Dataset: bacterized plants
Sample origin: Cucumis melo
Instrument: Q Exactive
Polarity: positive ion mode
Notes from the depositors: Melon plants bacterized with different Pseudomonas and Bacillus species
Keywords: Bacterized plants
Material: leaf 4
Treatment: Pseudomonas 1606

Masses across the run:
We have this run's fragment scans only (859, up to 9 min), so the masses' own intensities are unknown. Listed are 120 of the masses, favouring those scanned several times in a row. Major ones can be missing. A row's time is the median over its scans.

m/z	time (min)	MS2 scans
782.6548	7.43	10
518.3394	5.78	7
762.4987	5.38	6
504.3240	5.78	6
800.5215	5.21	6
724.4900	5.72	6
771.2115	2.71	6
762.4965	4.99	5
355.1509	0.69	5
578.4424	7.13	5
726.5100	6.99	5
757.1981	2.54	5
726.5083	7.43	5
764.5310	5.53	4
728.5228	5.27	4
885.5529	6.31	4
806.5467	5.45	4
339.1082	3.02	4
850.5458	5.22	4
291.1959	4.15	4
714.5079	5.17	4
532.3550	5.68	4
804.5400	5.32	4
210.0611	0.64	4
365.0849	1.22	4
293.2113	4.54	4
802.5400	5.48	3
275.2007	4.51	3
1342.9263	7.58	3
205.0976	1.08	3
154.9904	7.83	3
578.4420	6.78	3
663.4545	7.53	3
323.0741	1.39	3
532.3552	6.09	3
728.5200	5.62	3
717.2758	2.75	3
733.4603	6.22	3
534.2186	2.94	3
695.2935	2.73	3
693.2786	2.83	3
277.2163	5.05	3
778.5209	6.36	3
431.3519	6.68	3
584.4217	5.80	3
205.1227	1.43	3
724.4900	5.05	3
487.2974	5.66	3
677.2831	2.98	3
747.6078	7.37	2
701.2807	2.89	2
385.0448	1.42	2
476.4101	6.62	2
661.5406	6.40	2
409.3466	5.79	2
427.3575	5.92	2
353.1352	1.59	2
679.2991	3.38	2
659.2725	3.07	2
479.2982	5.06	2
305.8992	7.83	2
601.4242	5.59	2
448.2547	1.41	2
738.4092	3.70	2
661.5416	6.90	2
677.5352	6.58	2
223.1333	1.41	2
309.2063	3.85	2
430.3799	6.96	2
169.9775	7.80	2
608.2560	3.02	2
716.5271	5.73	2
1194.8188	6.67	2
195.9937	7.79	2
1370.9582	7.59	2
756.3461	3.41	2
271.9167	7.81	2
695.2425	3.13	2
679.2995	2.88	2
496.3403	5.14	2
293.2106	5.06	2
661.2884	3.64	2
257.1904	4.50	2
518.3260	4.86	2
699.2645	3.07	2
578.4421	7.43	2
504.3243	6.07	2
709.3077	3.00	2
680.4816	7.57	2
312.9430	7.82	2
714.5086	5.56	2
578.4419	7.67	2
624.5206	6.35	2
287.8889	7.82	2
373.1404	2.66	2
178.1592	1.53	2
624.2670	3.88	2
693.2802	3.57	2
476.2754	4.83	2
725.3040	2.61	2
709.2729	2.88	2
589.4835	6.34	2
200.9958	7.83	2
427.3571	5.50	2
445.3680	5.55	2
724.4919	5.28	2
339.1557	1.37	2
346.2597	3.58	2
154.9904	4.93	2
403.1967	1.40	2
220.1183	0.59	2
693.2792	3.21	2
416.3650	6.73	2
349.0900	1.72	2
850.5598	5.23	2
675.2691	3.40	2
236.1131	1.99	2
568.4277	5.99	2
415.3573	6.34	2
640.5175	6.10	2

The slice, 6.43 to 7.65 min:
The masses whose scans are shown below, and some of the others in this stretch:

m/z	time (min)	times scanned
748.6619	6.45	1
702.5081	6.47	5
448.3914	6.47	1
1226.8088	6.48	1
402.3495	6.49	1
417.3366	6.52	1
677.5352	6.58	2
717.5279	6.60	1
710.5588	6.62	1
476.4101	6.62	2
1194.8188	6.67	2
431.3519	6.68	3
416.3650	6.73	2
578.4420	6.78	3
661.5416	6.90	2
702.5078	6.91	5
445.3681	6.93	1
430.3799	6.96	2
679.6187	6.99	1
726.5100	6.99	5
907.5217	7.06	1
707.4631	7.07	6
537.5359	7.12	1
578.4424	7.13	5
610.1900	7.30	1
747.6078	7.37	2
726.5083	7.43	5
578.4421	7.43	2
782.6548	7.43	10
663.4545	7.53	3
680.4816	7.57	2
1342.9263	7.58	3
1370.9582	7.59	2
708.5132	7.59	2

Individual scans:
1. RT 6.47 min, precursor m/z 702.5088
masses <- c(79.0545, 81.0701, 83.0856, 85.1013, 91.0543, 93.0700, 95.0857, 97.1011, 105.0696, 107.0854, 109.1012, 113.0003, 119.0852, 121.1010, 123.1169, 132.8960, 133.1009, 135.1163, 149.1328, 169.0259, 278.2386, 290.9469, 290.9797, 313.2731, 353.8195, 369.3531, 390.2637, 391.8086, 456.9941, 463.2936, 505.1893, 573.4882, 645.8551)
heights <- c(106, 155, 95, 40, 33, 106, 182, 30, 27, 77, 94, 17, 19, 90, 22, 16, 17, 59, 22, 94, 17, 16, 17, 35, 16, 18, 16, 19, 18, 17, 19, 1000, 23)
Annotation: The ion is C38H73NO8P+.
Assigned peaks:
79.0545 = C6H7+
81.0701 = C6H9+
83.0856 = C6H11+
93.0700 = C7H9+
95.0857 = C7H11+
107.0854 = C8H11+
109.1012 = C8H13+
121.1010 = C9H13+
135.1163 = C10H15+
169.0259 = C4H10O5P+
573.4882 = C37H65O4+

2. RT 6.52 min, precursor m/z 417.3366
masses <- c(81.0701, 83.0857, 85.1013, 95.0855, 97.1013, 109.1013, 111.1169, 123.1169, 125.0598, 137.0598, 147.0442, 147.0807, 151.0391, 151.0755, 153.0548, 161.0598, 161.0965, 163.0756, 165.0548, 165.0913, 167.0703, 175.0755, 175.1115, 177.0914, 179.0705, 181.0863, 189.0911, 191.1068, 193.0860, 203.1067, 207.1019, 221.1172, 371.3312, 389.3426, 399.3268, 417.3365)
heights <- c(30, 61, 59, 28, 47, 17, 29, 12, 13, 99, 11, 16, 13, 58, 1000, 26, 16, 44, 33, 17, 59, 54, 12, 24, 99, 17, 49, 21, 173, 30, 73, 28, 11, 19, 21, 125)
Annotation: The ion is C27H45O3+.
Assigned peaks:
83.0857 = C6H11+
85.1013 = C6H13+
97.1013 = C7H13+
137.0598 = C8H9O2+
151.0755 = C9H11O2+
153.0548 = C8H9O3+
163.0756 = C10H11O2+
167.0703 = C9H11O3+
175.0755 = C11H11O2+
179.0705 = C10H11O3+
189.0911 = C12H13O2+
193.0860 = C11H13O3+
207.1019 = C12H15O3+
417.3365 = C27H45O3+ precursor

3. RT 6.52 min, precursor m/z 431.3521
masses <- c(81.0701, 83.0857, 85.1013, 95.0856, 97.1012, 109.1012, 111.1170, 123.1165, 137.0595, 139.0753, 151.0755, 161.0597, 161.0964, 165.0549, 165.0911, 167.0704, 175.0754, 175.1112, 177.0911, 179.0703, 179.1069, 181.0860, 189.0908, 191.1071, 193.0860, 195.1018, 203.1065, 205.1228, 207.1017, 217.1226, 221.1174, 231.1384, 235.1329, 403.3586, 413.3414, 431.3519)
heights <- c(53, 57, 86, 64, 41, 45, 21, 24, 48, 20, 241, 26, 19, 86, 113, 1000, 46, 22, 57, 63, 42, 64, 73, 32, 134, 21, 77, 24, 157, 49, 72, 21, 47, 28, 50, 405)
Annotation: The ion is C28H47O3+.
Assigned peaks:
81.0701 = C6H9+
83.0857 = C6H11+
85.1013 = C6H13+
95.0856 = C7H11+
97.1012 = C7H13+
109.1012 = C8H13+
137.0595 = C8H9O2+
151.0755 = C9H11O2+
165.0549 = C9H9O3+
165.0911 = C10H13O2+
167.0704 = C9H11O3+
175.0754 = C11H11O2+
177.0911 = C11H13O2+
179.0703 = C10H11O3+
179.1069 = C11H15O2+
181.0860 = C10H13O3+
189.0908 = C12H13O2+
193.0860 = C11H13O3+
203.1065 = C13H15O2+
207.1017 = C12H15O3+
217.1226 = C14H17O2+
221.1174 = C13H17O3+
235.1329 = C14H19O3+ loss of C14H28
413.3414 = C28H45O2+ loss of H2O
431.3519 = C28H47O3+ precursor

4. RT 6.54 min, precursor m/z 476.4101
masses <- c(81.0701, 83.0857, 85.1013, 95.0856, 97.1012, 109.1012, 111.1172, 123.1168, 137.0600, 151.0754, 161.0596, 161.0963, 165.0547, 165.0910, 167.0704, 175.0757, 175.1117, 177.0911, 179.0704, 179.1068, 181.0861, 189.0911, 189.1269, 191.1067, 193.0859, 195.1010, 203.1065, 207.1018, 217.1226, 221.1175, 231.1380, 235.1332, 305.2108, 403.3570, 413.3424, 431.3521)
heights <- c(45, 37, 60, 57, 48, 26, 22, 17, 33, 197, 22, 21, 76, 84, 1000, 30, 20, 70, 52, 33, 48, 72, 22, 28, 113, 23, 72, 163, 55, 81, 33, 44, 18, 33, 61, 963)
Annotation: C30H54NO3+ fits the precursor's mass; [M+H]+ of C30H53NO3. Structure not assigned.
Assigned peaks:
81.0701 = C6H9+
85.1013 = C6H13+
95.0856 = C7H11+
97.1012 = C7H13+
151.0754 = C9H11O2+
165.0547 = C9H9O3+
165.0910 = C10H13O2+
167.0704 = C9H11O3+
177.0911 = C11H13O2+
179.0704 = C10H11O3+
181.0861 = C10H13O3+
189.0911 = C12H13O2+
193.0859 = C11H13O3+
203.1065 = C13H15O2+
207.1018 = C12H15O3+
217.1226 = C14H17O2+
221.1175 = C13H17O3+
235.1332 = C14H19O3+
413.3424 = C28H45O2+
431.3521 = C28H47O3+ loss of C2H7N

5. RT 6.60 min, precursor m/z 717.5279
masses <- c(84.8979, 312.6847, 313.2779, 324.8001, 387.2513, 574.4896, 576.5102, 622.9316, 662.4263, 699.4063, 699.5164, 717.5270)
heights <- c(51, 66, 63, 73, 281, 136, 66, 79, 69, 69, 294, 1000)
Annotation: Ion formula probably C39H75NO8P+. What was isolated is the M+1 isotope of that ion.

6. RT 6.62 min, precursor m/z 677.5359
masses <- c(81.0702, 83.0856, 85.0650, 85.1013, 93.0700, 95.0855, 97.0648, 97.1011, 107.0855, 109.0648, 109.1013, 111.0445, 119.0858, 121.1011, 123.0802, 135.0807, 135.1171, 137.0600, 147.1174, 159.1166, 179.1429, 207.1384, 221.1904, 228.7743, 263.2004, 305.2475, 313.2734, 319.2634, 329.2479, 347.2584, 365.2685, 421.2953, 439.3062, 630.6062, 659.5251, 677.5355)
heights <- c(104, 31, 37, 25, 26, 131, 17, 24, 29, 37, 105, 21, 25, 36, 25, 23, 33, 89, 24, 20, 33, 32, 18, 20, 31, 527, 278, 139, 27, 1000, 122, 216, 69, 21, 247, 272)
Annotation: Ion formula probably C41H73O7+.
Assigned peaks:
81.0702 = C6H9+
95.0855 = C7H11+
109.1013 = C8H13+
137.0600 = C8H9O2+
305.2475 = C20H33O2+
313.2734 = C19H37O3+
319.2634 = C21H35O2+
347.2584 = C22H35O3+
365.2685 = C22H37O4+
421.2953 = C25H41O5+
439.3062 = C25H43O6+
659.5251 = C41H71O6+ loss of H2O
677.5355 = C41H73O7+ precursor

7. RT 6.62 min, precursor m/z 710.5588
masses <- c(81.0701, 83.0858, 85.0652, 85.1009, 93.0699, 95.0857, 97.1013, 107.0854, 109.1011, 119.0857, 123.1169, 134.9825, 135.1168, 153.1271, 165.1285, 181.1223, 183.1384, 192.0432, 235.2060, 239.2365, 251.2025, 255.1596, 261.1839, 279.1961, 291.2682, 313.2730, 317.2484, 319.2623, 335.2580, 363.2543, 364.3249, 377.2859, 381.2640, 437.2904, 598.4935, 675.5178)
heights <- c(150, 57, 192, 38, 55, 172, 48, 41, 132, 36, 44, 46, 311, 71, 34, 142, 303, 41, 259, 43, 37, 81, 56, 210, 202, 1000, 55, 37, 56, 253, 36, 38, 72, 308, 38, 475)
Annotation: By mass alone: 135.1168 C10H15+, 109.1011 C8H13+, 95.0857 C7H11+, 93.0699 C7H9+, 85.0652 C5H9O+, 83.0858 C6H11+, 81.0701 C6H9+. Tentative formulas, best first: C41H76NO8+, score 0.49.

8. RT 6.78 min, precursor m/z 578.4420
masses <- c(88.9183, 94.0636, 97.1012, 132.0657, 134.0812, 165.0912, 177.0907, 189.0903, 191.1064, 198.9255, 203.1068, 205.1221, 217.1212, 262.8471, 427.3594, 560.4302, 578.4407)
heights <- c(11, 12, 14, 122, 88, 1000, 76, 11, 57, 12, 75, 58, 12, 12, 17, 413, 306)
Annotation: The ion is C34H60NO6+.
Assigned peaks:
132.0657 = C5H10NO3+
134.0812 = C5H12NO3+
165.0912 = C10H13O2+
177.0907 = C11H13O2+
191.1064 = C12H15O2+
203.1068 = C13H15O2+
205.1221 = C13H17O2+
560.4302 = C34H58NO5+ loss of H2O
578.4407 = C34H60NO6+ precursor

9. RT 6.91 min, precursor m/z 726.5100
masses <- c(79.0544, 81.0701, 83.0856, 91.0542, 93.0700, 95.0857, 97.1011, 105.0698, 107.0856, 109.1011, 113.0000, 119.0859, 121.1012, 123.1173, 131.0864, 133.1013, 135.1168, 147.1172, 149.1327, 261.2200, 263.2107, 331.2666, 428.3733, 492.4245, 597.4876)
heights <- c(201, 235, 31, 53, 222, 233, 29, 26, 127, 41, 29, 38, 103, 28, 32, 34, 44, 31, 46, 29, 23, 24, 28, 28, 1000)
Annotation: [M+NH4]+ of C40H69O8P; a weak lead is CCC=CCC=CCC=CCCCCCCCC(=O)OC(COC(=O)CCCCCCCC=CCC=CCCCCC)COP(=O)(O)OC or something close to it.
Assigned peaks:
79.0544 = C6H7+
81.0701 = C6H9+
91.0542 = C7H7+
93.0700 = C7H9+
95.0857 = C7H11+
107.0856 = C8H11+
109.1011 = C8H13+
121.1012 = C9H13+
135.1168 = C10H15+
149.1327 = C11H17+

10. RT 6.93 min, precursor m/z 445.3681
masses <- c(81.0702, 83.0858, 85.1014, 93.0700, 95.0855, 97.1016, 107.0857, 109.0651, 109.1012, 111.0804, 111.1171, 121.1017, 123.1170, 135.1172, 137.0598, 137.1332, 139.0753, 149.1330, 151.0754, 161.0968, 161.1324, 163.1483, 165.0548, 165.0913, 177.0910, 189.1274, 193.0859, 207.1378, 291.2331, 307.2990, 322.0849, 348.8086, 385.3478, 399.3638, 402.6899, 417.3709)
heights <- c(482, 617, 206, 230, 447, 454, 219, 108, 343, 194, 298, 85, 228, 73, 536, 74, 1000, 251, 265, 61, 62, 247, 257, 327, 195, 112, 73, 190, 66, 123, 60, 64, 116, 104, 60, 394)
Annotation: The ion is C29H49O3+.
Assigned peaks:
81.0702 = C6H9+
83.0858 = C6H11+
85.1014 = C6H13+
93.0700 = C7H9+
95.0855 = C7H11+
97.1016 = C7H13+
107.0857 = C8H11+
109.0651 = C7H9O+
109.1012 = C8H13+
111.0804 = C7H11O+
111.1171 = C8H15+
121.1017 = C9H13+
123.1170 = C9H15+
135.1172 = C10H15+
137.0598 = C8H9O2+
137.1332 = C10H17+
139.0753 = C8H11O2+
149.1330 = C11H17+
151.0754 = C9H11O2+
161.0968 = C11H13O+
161.1324 = C12H17+
163.1483 = C12H19+
165.0548 = C9H9O3+
165.0913 = C10H13O2+
177.0910 = C11H13O2+
189.1274 = C13H17O+
193.0859 = C11H13O3+
207.1378 = C13H19O2+
291.2331 = C19H31O2+ loss of C10H18O
307.2990 = C21H39O+ loss of C8H10O2
385.3478 = C27H45O+ loss of C2H4O2
399.3638 = C28H47O+ loss of CH2O2

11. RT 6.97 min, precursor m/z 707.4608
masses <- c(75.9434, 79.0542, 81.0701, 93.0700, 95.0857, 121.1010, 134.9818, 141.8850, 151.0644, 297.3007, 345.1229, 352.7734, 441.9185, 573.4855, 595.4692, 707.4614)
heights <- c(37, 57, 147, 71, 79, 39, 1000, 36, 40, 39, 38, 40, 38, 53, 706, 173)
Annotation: Ion C38H69NaO8P+, likely [M+Na]+ of C38H69O8P; structure open.
Assigned peaks:
79.0542 = C6H7+
81.0701 = C6H9+
93.0700 = C7H9+
95.0857 = C7H11+
134.9818 = CH5NaO4P+
573.4855 = C35H66NaO4+ loss of C3H3O4P
707.4614 = C38H69NaO8P+ precursor

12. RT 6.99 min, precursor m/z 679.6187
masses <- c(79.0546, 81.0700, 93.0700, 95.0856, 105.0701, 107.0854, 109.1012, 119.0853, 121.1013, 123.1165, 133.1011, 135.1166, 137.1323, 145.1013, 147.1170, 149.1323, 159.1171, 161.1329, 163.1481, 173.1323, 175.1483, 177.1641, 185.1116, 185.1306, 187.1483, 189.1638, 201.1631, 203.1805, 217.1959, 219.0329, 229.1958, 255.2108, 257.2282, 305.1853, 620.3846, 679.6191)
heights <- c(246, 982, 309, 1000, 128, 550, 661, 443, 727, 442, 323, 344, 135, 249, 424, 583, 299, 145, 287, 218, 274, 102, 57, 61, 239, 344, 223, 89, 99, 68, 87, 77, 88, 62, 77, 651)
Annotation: Tentative formulas, best first: C50H79+, score 0.62. Top candidate: [M+H]+ of C50H78. If C50H79+: fragment formulas: 255.2108 C19H27+, 229.1958 C17H25+, 217.1959 C16H25+, 203.1805 C15H23+, 201.1631 C15H21+, 189.1638 C14H21+, 187.1483 C14H19+, 177.1641 C13H21+, 175.1483 C13H19+, 173.1323 C13H17+, 163.1481 C12H19+, 161.1329 C12H17+, 159.1171 C12H15+, 149.1323 C11H17+, 147.1170 C11H15+, 145.1013 C11H13+, 137.1323 C10H17+, 135.1166 C10H15+, 133.1011 C10H13+, 123.1165 C9H15+, 121.1013 C9H13+, 119.0853 C9H11+, 109.1012 C8H13+, 107.0854 C8H11+, 105.0701 C8H9+, 95.0856 C7H11+, 93.0700 C7H9+, 81.0700 C6H9+, 79.0546 C6H7+.

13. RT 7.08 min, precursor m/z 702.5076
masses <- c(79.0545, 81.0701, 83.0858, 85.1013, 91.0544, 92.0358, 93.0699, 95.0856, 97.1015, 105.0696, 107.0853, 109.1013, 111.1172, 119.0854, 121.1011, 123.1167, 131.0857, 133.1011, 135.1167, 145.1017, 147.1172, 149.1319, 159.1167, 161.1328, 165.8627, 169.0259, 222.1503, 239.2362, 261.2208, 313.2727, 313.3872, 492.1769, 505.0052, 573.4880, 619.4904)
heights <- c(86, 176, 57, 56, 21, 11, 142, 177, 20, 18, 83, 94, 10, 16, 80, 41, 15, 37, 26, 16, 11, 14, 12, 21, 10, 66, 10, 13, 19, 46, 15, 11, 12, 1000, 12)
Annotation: The ion is C38H73NO8P+.
Assigned peaks:
79.0545 = C6H7+
81.0701 = C6H9+
83.0858 = C6H11+
85.1013 = C6H13+
93.0699 = C7H9+
95.0856 = C7H11+
107.0853 = C8H11+
109.1013 = C8H13+
121.1011 = C9H13+
123.1167 = C9H15+
169.0259 = C4H10O5P+
313.2727 = C19H37O3+
573.4880 = C37H65O4+

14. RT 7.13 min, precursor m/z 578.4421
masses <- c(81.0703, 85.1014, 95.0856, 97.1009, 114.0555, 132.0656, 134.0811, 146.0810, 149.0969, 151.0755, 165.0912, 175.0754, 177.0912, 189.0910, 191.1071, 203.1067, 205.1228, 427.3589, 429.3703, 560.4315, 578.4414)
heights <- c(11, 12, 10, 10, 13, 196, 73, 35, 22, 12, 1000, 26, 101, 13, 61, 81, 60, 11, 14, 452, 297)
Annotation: The ion is C34H60NO6+.
Assigned peaks:
132.0656 = C5H10NO3+
134.0811 = C5H12NO3+
165.0912 = C10H13O2+
177.0912 = C11H13O2+
191.1071 = C12H15O2+
203.1067 = C13H15O2+
205.1228 = C13H17O2+
560.4315 = C34H58NO5+ loss of H2O
578.4414 = C34H60NO6+ precursor

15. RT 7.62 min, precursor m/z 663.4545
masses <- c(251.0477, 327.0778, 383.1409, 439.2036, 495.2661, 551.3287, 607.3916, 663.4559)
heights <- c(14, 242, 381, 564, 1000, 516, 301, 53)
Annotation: [M+H]+ of Tris(2,4-di-tert-butylphenyl)phosphate (C42H63O4P); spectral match. CC(C)(C)c1ccc(OP(=O)(Oc2ccc(C(C)(C)C)cc2C(C)(C)C)Oc2ccc(C(C)(C)C)cc2C(C)(C)C)c(C(C)(C)C)c1.
Assigned peaks:
383.1409 = C22H24O4P+
439.2036 = C26H32O4P+
495.2661 = C30H40O4P+ loss of C12H24
551.3287 = C34H48O4P+ loss of C8H16
607.3916 = C38H56O4P+ loss of C4H8
663.4559 = C42H64O4P+ precursor

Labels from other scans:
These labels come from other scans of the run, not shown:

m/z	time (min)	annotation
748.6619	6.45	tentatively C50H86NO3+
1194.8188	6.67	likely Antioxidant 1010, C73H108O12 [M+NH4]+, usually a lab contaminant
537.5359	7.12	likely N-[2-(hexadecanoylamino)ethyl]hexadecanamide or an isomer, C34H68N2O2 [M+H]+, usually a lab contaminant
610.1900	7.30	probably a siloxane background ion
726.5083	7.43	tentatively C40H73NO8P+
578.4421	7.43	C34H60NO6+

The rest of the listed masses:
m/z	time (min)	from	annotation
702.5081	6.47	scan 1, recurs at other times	C38H73NO8P+ (perhaps background, or a peak's tail)
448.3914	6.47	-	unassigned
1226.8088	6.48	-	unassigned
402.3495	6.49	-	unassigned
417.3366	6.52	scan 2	C27H45O3+
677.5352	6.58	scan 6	tentatively C41H73O7+
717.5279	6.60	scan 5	perhaps an isotope peak of C39H75NO8P+
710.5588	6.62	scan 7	unassigned
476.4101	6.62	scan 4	probably C30H53NO3 [M+H]+
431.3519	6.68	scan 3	C28H47O3+
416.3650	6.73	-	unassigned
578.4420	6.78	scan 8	C34H60NO6+
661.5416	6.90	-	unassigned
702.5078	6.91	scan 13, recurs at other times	C38H73NO8P+ (perhaps background, or a peak's tail)
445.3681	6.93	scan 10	C29H49O3+
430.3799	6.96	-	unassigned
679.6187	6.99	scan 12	unassigned
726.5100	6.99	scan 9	tentatively CCC=CCC=CCC=CCCCCCCCC(=O)OC(COC(=O)CCCCCCCC=CCC=CCCCCC)COP(=O)(O)OC or an isomer, C40H69O8P [M+NH4]+
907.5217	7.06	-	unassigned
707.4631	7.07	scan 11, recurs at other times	probably C38H69O8P [M+Na]+ (perhaps background, or a peak's tail)
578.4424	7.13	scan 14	C34H60NO6+
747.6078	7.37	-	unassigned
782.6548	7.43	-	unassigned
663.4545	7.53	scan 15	putatively Tris(2,4-di-tert-butylphenyl)phosphate, C42H63O4P [M+H]+, usually a lab contaminant
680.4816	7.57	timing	probably [M+NH4]+ of the molecule that gives 663.4545 (putatively Tris(2,4-di-tert-butylphenyl)phosphate), usually a lab contaminant
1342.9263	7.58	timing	probably [2M+NH4]+ of the molecule that gives 663.4545 (putatively Tris(2,4-di-tert-butylphenyl)phosphate), usually a lab contaminant
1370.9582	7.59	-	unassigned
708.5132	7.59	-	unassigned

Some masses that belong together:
- At 7.53 min, 3 masses probably come from one molecule, putatively Tris(2,4-di-tert-butylphenyl)phosphate (C42H63O4P), usually a lab contaminant: 663.4545 [M+H]+, 680.4816 [M+NH4]+ and 1342.9263 [2M+NH4]+.